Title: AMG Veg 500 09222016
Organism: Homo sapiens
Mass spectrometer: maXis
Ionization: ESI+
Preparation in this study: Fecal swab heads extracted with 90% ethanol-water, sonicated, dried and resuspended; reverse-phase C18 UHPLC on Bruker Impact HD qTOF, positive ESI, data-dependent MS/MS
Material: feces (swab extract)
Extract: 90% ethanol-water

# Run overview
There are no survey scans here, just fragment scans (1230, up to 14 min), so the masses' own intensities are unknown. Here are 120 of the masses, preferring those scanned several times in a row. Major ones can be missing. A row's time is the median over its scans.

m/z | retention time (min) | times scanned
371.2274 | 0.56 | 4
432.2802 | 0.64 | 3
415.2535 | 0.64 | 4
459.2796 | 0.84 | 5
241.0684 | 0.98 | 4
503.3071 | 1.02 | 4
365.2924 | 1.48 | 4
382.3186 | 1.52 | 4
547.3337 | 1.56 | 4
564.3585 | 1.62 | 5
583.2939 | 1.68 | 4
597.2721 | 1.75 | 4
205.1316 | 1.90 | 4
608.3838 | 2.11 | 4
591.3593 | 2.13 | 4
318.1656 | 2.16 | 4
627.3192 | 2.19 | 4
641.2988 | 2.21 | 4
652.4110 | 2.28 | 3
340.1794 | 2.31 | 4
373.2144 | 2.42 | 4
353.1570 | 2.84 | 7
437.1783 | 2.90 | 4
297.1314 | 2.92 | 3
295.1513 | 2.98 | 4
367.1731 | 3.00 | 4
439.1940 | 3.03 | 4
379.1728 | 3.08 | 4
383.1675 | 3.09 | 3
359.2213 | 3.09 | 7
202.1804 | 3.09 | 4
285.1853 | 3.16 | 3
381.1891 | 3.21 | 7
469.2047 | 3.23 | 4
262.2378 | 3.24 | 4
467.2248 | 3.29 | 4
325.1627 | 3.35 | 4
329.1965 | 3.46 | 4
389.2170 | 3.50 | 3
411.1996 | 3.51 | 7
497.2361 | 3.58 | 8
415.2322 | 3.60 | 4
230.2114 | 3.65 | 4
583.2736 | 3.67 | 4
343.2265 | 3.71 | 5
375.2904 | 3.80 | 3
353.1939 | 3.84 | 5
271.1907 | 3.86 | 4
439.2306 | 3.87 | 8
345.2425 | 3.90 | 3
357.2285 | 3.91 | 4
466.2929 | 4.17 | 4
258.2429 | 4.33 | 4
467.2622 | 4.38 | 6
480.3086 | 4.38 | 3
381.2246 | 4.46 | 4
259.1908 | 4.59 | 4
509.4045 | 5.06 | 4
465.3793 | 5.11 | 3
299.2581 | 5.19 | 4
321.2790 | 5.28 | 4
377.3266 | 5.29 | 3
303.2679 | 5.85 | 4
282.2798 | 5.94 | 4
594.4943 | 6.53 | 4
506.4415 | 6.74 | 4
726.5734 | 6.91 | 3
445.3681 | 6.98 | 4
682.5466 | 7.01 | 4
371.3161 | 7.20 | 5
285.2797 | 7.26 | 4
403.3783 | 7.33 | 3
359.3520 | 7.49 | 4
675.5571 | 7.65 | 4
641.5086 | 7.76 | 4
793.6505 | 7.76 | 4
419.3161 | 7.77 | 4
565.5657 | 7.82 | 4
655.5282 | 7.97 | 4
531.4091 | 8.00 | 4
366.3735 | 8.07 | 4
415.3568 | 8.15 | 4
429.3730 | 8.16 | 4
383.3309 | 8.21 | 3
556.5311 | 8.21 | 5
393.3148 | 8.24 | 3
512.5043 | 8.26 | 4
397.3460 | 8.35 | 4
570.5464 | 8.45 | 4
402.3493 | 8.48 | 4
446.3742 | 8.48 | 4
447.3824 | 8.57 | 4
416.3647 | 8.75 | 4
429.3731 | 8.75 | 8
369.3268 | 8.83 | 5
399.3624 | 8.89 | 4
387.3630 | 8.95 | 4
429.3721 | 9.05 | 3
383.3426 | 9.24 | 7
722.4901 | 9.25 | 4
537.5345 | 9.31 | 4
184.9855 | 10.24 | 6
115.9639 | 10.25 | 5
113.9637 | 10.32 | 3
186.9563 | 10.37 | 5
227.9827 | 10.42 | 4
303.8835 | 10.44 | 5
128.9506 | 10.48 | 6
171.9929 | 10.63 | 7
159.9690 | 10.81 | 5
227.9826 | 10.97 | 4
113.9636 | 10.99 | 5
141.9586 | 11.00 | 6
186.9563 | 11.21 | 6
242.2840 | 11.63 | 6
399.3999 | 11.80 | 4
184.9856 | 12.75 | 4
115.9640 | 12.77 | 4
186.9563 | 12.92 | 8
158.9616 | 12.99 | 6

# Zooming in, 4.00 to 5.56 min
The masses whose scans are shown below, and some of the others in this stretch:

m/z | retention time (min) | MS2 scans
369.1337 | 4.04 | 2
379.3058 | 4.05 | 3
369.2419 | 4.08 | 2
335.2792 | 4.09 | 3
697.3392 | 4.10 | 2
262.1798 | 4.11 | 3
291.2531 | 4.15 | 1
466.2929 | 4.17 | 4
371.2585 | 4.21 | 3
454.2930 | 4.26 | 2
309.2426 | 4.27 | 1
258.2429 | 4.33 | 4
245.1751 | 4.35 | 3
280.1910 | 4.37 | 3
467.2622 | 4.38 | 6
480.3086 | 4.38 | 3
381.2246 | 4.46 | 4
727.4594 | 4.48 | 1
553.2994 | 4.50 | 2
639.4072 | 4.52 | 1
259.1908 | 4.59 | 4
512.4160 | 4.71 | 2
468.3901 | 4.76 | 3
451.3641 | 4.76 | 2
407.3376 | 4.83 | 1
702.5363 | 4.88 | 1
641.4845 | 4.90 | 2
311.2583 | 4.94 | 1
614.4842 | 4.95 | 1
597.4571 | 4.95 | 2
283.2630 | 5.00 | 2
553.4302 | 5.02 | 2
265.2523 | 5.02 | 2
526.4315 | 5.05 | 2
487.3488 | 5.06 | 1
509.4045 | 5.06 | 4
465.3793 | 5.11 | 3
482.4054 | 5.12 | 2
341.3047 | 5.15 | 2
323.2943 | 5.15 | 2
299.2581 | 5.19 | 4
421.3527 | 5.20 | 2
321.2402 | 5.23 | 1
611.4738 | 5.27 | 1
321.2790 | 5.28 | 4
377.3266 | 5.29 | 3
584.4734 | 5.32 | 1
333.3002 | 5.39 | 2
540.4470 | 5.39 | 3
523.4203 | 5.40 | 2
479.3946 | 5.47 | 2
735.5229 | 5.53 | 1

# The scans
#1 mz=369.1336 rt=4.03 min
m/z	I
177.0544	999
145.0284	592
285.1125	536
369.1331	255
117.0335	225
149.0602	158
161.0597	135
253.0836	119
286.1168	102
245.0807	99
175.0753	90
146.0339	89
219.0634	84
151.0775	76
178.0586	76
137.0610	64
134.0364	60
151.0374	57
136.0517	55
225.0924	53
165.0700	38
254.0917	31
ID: Neutral formula C21H20O6 ([M+H]+); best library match curcumin, SMILES COc1cc(C=CC(=O)CC(=O)C=Cc2ccc(O)c(OC)c2)ccc1O. The spectrum does not separate it from COc1ccc(C=CC(=O)CC(=O)C=Cc2cccc(O)c2OC)cc1O.

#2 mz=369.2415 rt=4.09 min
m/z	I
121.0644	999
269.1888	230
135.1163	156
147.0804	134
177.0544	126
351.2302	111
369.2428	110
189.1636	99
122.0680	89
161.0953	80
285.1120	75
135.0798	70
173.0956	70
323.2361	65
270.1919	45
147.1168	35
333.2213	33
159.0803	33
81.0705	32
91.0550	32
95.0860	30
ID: Ion C24H33O3+, likely [M+H]+ of C24H32O3; structure open. Estimated probability 0.96.
Chance of each structure for C24H32O3 [M+H]+: CC(C=CC(=O)O)C1CCC2C3CCC4=CC(=O)C=CC4(C)C3CCC12C (47%); other (53%)

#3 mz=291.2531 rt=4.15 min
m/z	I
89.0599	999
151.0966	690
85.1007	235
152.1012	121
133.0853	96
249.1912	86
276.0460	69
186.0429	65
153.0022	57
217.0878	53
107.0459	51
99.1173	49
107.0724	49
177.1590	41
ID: Ion C16H35O4+, likely [M+H]+ of C16H34O4; structure open. Estimated probability 0.96. Likely class: Organooxygen compounds.

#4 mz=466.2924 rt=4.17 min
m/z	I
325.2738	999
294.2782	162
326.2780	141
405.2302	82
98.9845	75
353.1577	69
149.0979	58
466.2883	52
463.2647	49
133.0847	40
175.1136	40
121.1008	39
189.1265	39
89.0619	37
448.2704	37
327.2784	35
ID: Level 3: LPE 17:1 | C22H44NO7P | [M+H]+. Double-bond position and branching are not determined.

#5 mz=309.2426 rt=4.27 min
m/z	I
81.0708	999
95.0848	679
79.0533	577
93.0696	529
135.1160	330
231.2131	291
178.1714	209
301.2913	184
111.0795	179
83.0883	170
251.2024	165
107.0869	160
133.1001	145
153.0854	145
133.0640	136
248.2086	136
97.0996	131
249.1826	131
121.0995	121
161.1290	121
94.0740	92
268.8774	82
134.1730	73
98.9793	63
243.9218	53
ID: Composition C19H33O3+; not identified further. Estimated probability 0.97.

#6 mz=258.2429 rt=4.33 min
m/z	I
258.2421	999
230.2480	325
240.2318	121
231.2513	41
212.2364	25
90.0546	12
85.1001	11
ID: Ion C15H32NO2+, likely [M+H]+ of C15H31NO2; structure open. Estimated probability 0.94.

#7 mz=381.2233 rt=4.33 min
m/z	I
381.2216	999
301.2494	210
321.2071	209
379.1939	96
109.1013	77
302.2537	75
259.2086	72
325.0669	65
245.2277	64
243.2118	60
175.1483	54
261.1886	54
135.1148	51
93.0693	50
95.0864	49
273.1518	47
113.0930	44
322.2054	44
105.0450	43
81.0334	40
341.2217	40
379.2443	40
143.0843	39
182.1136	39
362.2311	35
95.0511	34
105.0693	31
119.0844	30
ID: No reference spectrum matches. No formula scored well. Fragments with one fitting formula: 109.1013 C8H13+, 105.0693 C8H9+, 105.0450 C6H5N2+, 95.0864 C7H11+, 93.0693 C7H9+.

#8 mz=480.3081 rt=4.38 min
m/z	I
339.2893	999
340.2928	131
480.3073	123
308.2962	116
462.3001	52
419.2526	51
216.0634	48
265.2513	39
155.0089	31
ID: [M+H]+ of LPE 18:1, C23H46NO7P (rule-based lipid annotation). Double-bond position and branching are not determined.

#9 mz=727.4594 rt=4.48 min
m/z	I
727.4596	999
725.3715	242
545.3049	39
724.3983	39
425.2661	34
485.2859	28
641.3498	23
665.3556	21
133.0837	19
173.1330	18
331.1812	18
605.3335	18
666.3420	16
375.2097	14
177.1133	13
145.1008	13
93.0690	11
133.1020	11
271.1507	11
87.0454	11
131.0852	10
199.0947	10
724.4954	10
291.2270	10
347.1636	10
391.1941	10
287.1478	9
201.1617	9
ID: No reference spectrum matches. No formula scored well. Fragments with one fitting formula: 173.1330 C13H17+, 145.1008 C11H13+.

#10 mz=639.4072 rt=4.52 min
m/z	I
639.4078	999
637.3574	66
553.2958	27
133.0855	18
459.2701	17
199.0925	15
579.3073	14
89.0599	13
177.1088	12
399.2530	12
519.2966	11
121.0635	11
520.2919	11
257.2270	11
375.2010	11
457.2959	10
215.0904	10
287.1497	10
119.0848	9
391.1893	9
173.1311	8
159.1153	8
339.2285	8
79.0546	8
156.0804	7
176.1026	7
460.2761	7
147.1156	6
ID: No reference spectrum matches. No formula scored well. Fragments with one fitting formula: 156.0804 C11H10N+, 119.0848 C9H11+, 89.0599 C4H9O2+, 79.0546 C6H7+.

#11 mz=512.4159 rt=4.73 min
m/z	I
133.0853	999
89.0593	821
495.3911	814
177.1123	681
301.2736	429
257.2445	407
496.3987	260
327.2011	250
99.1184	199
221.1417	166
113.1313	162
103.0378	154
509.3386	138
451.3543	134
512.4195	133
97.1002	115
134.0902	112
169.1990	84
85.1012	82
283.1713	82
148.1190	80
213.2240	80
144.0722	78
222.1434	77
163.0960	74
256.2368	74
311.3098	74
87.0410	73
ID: [M+NH4]+ of C26H54O8; a weak lead is Dodecylheptaglycol, CCCCCCCCCCCCOCCOCCOCCOCCOCCOCCOCCO or something close to it. Estimated probability 0.55.

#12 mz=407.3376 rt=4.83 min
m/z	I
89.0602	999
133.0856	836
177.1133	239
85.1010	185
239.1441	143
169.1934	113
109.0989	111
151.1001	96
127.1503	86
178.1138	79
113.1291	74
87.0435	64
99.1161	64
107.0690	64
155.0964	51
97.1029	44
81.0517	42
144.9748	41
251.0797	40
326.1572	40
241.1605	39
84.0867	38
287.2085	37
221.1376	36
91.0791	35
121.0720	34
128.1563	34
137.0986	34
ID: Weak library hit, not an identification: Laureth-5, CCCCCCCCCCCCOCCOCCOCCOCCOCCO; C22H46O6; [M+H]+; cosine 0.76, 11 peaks. Ranked ion formulas (unconfirmed): C22H47O6+, score 0.41. Fragments with one fitting formula: 99.1161 C7H15+, 89.0602 C4H9O2+, 87.0435 C4H7O2+, 85.1010 C6H13+.

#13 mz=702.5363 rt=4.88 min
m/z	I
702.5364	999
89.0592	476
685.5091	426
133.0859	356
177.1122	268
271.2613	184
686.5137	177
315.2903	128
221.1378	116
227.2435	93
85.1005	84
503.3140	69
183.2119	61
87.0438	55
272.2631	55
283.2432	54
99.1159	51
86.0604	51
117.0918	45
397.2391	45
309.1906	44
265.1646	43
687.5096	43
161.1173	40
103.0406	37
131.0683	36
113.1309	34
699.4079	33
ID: [M+NH4]+ of C35H72O12; a weak lead is CCCCCCCCCCCCCOCCOCCOCCOCCOCCOCCOCCOCCOCCOCCOCCO or something close to it. Estimated probability 0.51.
Chance of each structure for C35H72O12 [M+NH4]+: CCCCCCCCCCCCCOCCOCCOCCOCCOCCOCCOCCOCCOCCOCCOCCO (41%); CC(C)CCCCCCCCCCOCCOCCOCCOCCOCCOCCOCCOCCOCCOCCOCCO (7%); other (52%)

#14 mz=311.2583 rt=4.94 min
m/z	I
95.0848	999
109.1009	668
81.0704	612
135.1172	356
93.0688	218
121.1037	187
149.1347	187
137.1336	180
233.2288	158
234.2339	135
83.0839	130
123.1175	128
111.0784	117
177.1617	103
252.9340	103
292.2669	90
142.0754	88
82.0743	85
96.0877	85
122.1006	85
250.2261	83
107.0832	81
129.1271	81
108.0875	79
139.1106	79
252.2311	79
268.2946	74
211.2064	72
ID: Ion formula probably C19H35O3+. This ion alone may not settle the call. Estimated probability 0.57.

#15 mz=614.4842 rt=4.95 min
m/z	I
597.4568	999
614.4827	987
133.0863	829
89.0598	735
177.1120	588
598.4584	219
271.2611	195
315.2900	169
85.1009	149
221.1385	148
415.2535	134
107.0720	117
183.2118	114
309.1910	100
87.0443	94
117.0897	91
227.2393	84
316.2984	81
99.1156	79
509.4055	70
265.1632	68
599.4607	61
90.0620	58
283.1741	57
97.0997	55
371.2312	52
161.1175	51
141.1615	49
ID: [M+NH4]+ of C31H64O10; a weak lead is CCCCCCCCCCCCCOCCOCCOCCOCCOCCOCCOCCOCCOCCO or something close to it. Estimated probability 0.51.
Chance of each structure for C31H64O10 [M+NH4]+: CCCCCCCCCCCCCOCCOCCOCCOCCOCCOCCOCCOCCOCCO (37%); CC(C)CCCCCCCCCCOCCOCCOCCOCCOCCOCCOCCOCCOCCO (6%); CCCCCCCCCCC(C)COCCOCCOCCOCCOCCOCCOCCOCCOCCO (4%); other (53%)

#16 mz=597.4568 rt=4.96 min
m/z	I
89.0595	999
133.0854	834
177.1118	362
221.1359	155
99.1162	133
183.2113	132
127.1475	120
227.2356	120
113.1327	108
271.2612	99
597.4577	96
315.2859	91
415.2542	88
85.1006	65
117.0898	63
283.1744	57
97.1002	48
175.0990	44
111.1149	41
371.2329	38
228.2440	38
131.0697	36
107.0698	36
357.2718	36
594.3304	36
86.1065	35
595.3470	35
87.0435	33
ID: Appears at about the same time as scan 15, and the two masses fit one molecule, C31H64O10, as [M+NH4]+ there and [M+H]+ here. That would make the ion C31H65O10+.
Chance of each structure for C31H64O10 [M+H]+: CCCCCCCCCCCCCOCCOCCOCCOCCOCCOCCOCCOCCOCCO (35%); CCCCCCCCCCC(C)COCCOCCOCCOCCOCCOCCOCCOCCOCCO (4%); CC(C)CCCCCCCCCCOCCOCCOCCOCCOCCOCCOCCOCCOCCO (4%); CCCCCCCC(CCCCC)OCCOCCOCCOCCOCCOCCOCCOCCOCCO (3%); other (54%)

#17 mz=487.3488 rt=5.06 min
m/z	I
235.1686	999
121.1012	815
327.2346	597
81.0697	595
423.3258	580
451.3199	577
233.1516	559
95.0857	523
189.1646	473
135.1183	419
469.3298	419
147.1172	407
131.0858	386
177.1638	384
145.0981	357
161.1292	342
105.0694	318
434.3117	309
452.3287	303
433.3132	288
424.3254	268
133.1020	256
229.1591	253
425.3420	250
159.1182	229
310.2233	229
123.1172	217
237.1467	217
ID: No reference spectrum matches. No formula scored well. Fragments with one fitting formula: 147.1172 C11H15+, 131.0858 C10H11+, 121.1012 C9H13+, 95.0857 C7H11+, 81.0697 C6H9+.

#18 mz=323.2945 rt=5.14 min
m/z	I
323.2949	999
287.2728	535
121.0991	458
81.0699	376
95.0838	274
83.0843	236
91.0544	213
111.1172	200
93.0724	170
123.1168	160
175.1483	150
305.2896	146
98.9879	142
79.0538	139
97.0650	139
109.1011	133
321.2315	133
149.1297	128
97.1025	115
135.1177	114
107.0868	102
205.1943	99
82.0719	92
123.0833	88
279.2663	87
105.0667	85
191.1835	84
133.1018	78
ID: Composition C21H39O2+; not identified further.

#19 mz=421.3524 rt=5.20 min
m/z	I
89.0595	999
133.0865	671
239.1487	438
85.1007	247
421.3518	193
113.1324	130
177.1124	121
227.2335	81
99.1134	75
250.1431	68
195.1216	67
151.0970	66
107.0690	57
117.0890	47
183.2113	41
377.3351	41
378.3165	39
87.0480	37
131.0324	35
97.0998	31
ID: [M+H]+ of C23H48O6; a weak lead is 2-[2-[2-[2-(2-tridecoxyethoxy)ethoxy]ethoxy]ethoxy]ethanol, CCCCCCCCCCCCCOCCOCCOCCOCCOCCO or something close to it. Estimated probability 0.51.
Chance of each structure for C23H48O6 [M+H]+: 2-[2-[2-[2-(2-tridecoxyethoxy)ethoxy]ethoxy]ethoxy]ethanol, CCCCCCCCCCCCCOCCOCCOCCOCCOCCO (43%); CC(C)CC(C)CC(C)CC(C)COCCOCCOCCOCCOCCO (4%); CC(C)CC(C)CCCC(C)CCOCCOCCOCCOCCOCCO (3%); other (50%)

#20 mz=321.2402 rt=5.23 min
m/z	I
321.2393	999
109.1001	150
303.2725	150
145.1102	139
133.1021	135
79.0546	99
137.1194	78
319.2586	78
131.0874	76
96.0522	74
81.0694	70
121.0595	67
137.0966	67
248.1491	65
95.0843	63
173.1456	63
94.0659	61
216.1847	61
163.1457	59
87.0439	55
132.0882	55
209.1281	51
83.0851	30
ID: Composition C18H34NaO3+; not identified further. This ion alone may not settle the call.

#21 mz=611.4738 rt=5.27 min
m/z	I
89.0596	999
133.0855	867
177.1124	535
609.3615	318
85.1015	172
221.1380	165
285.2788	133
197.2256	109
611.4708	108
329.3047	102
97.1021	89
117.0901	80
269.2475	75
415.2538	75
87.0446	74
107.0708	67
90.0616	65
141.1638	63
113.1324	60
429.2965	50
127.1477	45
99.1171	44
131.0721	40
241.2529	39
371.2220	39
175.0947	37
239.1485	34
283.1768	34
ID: [M+H]+ of C32H66O10; a weak lead is CCCCCCCCCCCCCCOCCOCCOCCOCCOCCOCCOCCOCCOCCO or something close to it. Estimated probability 0.51.
Chance of each structure for C32H66O10 [M+H]+: CCCCCCCCCCCCCCOCCOCCOCCOCCOCCOCCOCCOCCOCCO (40%); other (60%)

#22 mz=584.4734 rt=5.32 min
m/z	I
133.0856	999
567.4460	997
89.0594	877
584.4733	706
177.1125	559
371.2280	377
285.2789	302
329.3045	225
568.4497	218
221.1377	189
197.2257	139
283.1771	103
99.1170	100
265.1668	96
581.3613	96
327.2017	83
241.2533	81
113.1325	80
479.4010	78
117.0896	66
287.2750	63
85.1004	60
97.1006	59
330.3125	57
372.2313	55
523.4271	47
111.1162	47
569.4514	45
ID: [M+NH4]+ of C30H62O9; a weak lead is CCCCCCCCCCCCCCOCCOCCOCCOCCOCCOCCOCCOCCO or something close to it. Estimated probability 0.50. Likely class: Organooxygen compounds.

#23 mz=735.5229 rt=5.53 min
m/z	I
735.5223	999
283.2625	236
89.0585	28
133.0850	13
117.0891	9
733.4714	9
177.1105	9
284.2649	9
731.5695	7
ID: Ion C37H76NaO12+, likely [M+Na]+ of C37H76O12; structure open. This ion alone may not settle the call. Estimated probability 0.85.

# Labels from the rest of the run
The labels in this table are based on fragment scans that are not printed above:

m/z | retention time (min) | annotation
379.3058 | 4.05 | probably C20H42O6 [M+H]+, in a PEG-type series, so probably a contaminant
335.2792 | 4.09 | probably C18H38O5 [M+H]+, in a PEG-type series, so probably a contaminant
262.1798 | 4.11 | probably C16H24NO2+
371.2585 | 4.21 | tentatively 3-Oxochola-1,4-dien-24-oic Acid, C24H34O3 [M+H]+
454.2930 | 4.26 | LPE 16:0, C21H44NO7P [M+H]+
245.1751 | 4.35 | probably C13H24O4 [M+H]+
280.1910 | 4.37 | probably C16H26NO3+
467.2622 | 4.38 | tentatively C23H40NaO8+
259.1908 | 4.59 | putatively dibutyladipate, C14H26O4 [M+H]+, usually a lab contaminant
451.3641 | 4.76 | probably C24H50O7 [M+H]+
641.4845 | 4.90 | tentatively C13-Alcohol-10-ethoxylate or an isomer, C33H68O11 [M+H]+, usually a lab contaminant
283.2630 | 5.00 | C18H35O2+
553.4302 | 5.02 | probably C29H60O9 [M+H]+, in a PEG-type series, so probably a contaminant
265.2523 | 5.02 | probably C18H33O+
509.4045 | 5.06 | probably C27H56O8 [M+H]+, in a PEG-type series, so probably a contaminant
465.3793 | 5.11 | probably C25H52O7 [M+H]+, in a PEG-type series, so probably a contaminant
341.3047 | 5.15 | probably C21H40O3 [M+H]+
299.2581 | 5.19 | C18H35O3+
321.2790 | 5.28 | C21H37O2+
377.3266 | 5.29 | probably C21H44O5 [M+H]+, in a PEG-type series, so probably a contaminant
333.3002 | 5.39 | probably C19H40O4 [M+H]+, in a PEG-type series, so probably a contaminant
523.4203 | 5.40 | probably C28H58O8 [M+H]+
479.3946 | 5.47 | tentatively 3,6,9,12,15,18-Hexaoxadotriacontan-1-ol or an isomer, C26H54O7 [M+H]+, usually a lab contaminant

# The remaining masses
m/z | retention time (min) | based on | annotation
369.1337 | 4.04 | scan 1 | putatively curcumin or an isomer, C21H20O6 [M+H]+
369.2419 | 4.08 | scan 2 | probably C24H32O3 [M+H]+
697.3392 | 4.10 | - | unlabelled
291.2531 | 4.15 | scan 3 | probably C16H34O4 [M+H]+, in a PEG-type series, so probably a contaminant
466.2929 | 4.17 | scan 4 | LPE 17:1, C22H44NO7P [M+H]+
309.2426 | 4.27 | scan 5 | C19H33O3+
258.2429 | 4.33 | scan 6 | probably C15H31NO2 [M+H]+
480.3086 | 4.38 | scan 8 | LPE 18:1, C23H46NO7P [M+H]+
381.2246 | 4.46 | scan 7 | unlabelled
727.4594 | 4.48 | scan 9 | unlabelled
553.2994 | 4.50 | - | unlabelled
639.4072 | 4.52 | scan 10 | unlabelled
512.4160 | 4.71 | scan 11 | tentatively Dodecylheptaglycol or an isomer, C26H54O8 [M+NH4]+, usually a lab contaminant
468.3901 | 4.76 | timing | probably [M+NH4]+ of the molecule that gives 451.3641 (C24H50O7)
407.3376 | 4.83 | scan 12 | unlabelled
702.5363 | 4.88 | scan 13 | tentatively CCCCCCCCCCCCCOCCOCCOCCOCCOCCOCCOCCOCCOCCOCCOCCO or an isomer, C35H72O12 [M+NH4]+, usually a lab contaminant
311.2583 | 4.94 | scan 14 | tentatively C19H35O3+
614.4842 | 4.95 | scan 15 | tentatively CCCCCCCCCCCCCOCCOCCOCCOCCOCCOCCOCCOCCOCCO or an isomer, C31H64O10 [M+NH4]+, usually a lab contaminant
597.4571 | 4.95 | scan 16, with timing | probably [M+H]+ of the molecule that gives 614.4842 (tentatively CCCCCCCCCCCCCOCCOCCOCCOCCOCCOCCOCCOCCOCCO or an isomer), usually a lab contaminant
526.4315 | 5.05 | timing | probably [M+NH4]+ of the molecule that gives 509.4045 (C27H56O8), in a PEG-type series, so probably a contaminant
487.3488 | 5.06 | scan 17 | unlabelled
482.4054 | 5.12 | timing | probably [M+NH4]+ of the molecule that gives 465.3793 (C25H52O7), in a PEG-type series, so probably a contaminant
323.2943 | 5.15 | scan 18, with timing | probably [M+H-H2O]+ of the molecule that gives 341.3047 (C21H40O3)
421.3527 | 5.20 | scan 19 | tentatively 2-[2-[2-[2-(2-tridecoxyethoxy)ethoxy]ethoxy]ethoxy]ethanol or an isomer, C23H48O6 [M+H]+, usually a lab contaminant
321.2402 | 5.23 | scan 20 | probably C18H34NaO3+
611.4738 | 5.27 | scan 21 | tentatively CCCCCCCCCCCCCCOCCOCCOCCOCCOCCOCCOCCOCCOCCO or an isomer, C32H66O10 [M+H]+, usually a lab contaminant
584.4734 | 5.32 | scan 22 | tentatively CCCCCCCCCCCCCCOCCOCCOCCOCCOCCOCCOCCOCCO or an isomer, C30H62O9 [M+NH4]+, usually a lab contaminant
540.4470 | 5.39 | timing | probably [M+NH4]+ of the molecule that gives 523.4203 (C28H58O8)
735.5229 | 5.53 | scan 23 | probably C37H76O12 [M+Na]+

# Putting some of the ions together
- At 4.76 min, 2 masses probably come from one molecule, C24H50O7: 451.3641 [M+H]+ and 468.3901 [M+NH4]+.
- At 4.95 min, 2 masses probably come from one molecule, tentatively CCCCCCCCCCCCCOCCOCCOCCOCCOCCOCCOCCOCCOCCO or an isomer (C31H64O10), usually a lab contaminant: 614.4842 [M+NH4]+ and 597.4571 [M+H]+.
- At 5.06 min, 2 masses probably come from one molecule, C27H56O8, in a PEG-type series, so probably a contaminant: 509.4045 [M+H]+ and 526.4315 [M+NH4]+.
- At 5.11 min, 2 masses probably come from one molecule, C25H52O7, in a PEG-type series, so probably a contaminant: 465.3793 [M+H]+ and 482.4054 [M+NH4]+.
- At 5.15 min, 2 masses probably come from one molecule, C21H40O3: 341.3047 [M+H]+ and 323.2943 [M+H-H2O]+.
- At 5.40 min, 2 masses probably come from one molecule, C28H58O8: 523.4203 [M+H]+ and 540.4470 [M+NH4]+.